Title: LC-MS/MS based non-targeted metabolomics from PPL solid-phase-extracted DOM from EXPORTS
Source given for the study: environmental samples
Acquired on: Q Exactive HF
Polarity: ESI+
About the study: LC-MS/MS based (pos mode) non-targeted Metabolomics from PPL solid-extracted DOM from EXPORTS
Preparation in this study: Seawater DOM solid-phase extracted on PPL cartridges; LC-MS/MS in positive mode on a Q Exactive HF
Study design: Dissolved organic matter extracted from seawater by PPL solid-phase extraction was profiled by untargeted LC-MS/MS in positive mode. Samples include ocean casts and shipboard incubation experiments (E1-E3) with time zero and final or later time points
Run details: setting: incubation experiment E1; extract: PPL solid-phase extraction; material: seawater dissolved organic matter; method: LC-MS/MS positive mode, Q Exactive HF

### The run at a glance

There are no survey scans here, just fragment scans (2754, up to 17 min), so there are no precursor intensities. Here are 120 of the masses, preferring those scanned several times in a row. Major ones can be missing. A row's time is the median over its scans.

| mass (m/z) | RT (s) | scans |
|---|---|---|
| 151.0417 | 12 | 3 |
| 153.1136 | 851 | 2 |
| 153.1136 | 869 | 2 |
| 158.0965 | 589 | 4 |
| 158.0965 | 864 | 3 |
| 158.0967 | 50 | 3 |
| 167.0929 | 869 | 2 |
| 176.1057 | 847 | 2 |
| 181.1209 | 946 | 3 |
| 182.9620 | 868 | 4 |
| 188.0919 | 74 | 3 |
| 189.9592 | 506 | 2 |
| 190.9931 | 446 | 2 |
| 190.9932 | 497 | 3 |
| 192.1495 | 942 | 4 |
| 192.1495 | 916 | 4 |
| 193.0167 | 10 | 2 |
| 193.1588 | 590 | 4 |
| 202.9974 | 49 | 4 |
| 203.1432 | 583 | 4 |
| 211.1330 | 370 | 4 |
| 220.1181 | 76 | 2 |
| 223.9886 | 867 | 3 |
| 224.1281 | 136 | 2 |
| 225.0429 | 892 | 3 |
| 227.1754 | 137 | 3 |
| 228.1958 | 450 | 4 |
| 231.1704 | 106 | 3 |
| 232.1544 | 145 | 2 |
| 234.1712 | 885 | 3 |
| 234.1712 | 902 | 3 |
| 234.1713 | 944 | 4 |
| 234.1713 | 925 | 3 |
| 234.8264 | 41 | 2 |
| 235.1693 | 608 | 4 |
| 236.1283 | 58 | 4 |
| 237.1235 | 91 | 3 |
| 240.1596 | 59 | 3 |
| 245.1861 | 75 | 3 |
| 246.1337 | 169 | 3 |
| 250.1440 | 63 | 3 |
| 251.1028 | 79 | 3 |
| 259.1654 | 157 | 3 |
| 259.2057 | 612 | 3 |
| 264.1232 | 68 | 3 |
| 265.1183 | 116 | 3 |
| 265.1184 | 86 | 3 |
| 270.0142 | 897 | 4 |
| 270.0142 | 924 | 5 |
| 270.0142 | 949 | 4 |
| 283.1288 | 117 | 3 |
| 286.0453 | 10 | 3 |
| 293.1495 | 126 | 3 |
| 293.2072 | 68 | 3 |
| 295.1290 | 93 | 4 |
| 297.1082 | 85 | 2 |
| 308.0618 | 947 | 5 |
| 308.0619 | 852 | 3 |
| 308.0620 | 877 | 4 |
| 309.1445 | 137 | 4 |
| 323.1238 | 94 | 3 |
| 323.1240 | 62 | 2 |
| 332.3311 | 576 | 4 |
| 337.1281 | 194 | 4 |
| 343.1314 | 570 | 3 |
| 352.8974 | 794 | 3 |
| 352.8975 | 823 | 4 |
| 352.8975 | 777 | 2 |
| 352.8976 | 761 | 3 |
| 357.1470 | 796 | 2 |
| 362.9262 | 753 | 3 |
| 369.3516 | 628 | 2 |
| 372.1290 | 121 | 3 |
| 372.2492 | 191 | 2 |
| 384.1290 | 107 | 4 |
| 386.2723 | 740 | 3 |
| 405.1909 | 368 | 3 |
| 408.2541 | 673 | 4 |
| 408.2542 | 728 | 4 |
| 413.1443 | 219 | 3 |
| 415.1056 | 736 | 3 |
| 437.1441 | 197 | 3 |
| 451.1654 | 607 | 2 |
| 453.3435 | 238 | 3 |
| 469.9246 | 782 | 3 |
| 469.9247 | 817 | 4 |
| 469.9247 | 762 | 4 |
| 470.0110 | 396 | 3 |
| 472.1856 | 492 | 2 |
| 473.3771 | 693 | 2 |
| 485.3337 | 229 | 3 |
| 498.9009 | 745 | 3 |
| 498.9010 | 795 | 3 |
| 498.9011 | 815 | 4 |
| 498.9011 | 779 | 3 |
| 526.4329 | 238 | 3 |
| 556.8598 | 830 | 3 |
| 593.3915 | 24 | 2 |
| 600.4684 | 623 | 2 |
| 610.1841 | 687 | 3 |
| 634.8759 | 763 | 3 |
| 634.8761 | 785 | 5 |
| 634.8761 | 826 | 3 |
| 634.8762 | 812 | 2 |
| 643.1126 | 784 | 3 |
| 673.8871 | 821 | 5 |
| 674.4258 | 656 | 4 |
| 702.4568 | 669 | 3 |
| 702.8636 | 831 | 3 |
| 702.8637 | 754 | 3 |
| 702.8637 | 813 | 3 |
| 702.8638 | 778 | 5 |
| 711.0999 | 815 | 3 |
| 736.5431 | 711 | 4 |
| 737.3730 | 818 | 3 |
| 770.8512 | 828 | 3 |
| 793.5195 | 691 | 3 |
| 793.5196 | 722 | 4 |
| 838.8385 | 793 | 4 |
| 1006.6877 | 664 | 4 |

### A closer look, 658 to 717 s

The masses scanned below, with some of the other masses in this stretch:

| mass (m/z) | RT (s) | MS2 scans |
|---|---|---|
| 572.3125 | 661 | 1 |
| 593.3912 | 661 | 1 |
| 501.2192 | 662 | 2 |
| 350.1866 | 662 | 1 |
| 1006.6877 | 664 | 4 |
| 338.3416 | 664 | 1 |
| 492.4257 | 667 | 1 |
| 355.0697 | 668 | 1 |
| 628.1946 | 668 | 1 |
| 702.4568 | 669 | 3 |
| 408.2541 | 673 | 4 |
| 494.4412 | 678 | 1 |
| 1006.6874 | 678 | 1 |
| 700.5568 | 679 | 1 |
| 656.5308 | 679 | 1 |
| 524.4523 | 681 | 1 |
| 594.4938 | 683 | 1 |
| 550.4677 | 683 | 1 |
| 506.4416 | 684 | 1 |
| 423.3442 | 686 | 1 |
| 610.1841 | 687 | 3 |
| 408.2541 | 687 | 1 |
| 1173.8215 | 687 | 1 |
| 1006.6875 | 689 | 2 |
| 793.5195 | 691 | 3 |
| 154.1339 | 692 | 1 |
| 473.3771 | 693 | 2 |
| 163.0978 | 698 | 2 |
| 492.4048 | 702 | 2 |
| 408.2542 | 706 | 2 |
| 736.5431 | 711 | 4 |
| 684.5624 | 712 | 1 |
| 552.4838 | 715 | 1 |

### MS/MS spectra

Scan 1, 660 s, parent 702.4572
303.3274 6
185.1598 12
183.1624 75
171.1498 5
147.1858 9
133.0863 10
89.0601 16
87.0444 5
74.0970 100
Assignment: Ion formula probably C40H64NO9+. This ion alone may not settle the call. Confidence 0.57.
Annotated peaks: 74.0970 C4H12N+ | 87.0444 C4H7O2+

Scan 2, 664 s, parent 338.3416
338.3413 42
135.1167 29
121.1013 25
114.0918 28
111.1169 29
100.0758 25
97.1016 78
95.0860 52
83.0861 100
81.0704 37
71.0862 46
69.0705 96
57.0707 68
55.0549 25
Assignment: Likely formula C22H43NO ([M+H]+, ion C22H44NO+). Confidence 0.93. Likely class: Fatty Acyls.
Annotated peaks: 55.0549 C4H7+ | 57.0707 C4H9+ | 69.0705 C5H9+ | 71.0862 C5H11+ | 81.0704 C6H9+ | 83.0861 C6H11+ | 95.0860 C7H11+ | 97.1016 C7H13+ | 100.0758 C5H10NO+ | 111.1169 C8H15+ | 114.0918 C6H12NO+ | 121.1013 C9H13+ | 135.1167 C10H15+ | 338.3413 C22H44NO+ precursor

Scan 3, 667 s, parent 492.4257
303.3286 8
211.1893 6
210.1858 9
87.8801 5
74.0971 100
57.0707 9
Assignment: Ion formula probably C27H58NO6+. This ion alone may not settle the call. Confidence 0.67.
Annotated peaks: 57.0707 C4H9+ | 74.0971 C4H12N+ | 210.1858 C13H24NO+

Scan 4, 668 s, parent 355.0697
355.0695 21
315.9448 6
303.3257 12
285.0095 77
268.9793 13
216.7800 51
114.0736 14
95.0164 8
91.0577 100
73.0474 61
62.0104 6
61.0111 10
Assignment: Reads as siloxane background ion. Confidence 0.95.

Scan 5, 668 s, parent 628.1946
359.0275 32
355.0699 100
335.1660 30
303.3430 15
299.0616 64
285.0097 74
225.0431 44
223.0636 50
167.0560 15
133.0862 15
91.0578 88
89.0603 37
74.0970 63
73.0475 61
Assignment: Reads as siloxane background ion. Confidence 0.95.

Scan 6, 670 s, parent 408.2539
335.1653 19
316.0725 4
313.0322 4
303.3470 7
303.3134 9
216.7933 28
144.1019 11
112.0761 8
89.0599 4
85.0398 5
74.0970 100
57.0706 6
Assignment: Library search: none. Formula candidates: C26H34NO3+ 0.58. Top candidate: [M+H]+ of C26H33NO3. If C26H34NO3+: assigned ions: 335.1653 C22H23O3+, 144.1019 C7H14NO2+, 112.0761 C6H10NO+, 74.0970 C4H12N+, 57.0706 C4H9+.

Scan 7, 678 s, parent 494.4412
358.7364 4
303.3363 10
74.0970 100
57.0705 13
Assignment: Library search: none. No confident formula. Low-mass fragments fit 74.0970 C4H12N+, 57.0705 C4H9+.

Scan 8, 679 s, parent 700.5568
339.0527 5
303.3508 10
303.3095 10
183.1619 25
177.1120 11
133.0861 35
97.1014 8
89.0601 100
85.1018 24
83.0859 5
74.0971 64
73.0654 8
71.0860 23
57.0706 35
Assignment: Composition C36H78NO11+; not identified further. Confidence 0.98.
Annotated peaks: 57.0706 C4H9+ | 71.0860 C5H11+ | 73.0654 C4H9O+ | 83.0859 C6H11+ | 85.1018 C6H13+ | 89.0601 C4H9O2+ | 97.1014 C7H13+ | 133.0861 C6H13O3+ | 177.1120 C8H17O4+

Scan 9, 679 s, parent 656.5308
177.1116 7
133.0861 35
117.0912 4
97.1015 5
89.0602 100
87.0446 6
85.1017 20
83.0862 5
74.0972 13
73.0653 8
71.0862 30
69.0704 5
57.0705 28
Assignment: [M+NH4]+ of C34H70O10; probably CCCCCCCCCCCCCCCCOCCOCCOCCOCCOCCOCCOCCOCCOCCO or a near isomer. Confidence 0.71.
Annotated peaks: 57.0705 C4H9+ | 69.0704 C5H9+ | 71.0862 C5H11+ | 73.0653 C4H9O+ | 83.0862 C6H11+ | 85.1017 C6H13+ | 87.0446 C4H7O2+ | 97.1015 C7H13+ | 117.0912 C6H13O2+

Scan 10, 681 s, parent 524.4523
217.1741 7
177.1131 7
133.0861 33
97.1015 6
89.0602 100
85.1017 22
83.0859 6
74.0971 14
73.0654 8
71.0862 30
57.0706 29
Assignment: Tentatively CCCCCCCCCCCCCCCCOCCOCCOCCOCCOCCOCCO or a related isomer (C28H58O7, [M+NH4]+). Confidence 0.67. Likely class: Organooxygen compounds.
Annotated peaks: 57.0706 C4H9+ | 71.0862 C5H11+ | 73.0654 C4H9O+ | 83.0859 C6H11+ | 85.1017 C6H13+ | 97.1015 C7H13+

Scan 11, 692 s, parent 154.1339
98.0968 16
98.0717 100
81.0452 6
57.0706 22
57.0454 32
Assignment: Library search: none. No confident formula. Precursor loses C4H8 to 98.0717. Low-mass fragments fit 98.0968 C6H12N+, 98.0717 C4H8N3+, 81.0452 C4H5N2+.

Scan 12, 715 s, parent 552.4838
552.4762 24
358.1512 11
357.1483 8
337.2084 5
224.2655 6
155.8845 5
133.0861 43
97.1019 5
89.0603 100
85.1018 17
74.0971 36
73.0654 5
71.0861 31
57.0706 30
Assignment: Composition C30H66NO7+; not identified further. Confidence 0.95. Likely class: Organooxygen compounds.
Annotated peaks: 57.0706 C4H9+ | 71.0861 C5H11+ | 73.0654 C4H9O+ | 85.1018 C6H13+ | 97.1019 C7H13+

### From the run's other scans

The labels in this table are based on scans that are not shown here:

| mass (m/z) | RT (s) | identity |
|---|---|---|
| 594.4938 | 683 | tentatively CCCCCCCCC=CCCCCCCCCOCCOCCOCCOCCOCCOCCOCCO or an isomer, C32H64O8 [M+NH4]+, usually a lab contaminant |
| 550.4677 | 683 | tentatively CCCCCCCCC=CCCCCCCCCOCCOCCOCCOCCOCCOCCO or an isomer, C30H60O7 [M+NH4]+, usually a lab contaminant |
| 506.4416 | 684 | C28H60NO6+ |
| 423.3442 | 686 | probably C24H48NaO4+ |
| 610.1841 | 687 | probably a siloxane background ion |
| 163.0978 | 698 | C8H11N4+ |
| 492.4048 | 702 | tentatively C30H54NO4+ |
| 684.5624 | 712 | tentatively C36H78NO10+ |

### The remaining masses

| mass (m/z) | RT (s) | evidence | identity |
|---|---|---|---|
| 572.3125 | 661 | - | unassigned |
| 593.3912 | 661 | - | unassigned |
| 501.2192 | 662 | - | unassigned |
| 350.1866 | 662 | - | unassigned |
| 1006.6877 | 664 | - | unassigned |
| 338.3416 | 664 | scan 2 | probably C22H43NO [M+H]+ |
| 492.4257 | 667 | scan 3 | tentatively C27H58NO6+ |
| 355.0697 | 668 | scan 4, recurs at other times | probably a siloxane background ion (perhaps background, or a peak's tail) |
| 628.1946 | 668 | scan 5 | probably a siloxane background ion |
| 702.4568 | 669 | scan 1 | tentatively C40H64NO9+ |
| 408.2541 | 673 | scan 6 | unassigned |
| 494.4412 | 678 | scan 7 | unassigned |
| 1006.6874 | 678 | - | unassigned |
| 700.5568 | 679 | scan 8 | C36H78NO11+ |
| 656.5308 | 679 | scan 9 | likely CCCCCCCCCCCCCCCCOCCOCCOCCOCCOCCOCCOCCOCCOCCO or an isomer, C34H70O10 [M+NH4]+, usually a lab contaminant |
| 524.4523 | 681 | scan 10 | tentatively CCCCCCCCCCCCCCCCOCCOCCOCCOCCOCCOCCO or an isomer, C28H58O7 [M+NH4]+, usually a lab contaminant |
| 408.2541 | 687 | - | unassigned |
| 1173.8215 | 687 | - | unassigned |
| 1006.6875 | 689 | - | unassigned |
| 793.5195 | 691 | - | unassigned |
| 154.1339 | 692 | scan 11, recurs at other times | unassigned (perhaps background, or a peak's tail) |
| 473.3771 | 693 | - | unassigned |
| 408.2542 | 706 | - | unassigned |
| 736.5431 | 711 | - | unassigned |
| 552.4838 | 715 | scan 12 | C30H66NO7+ |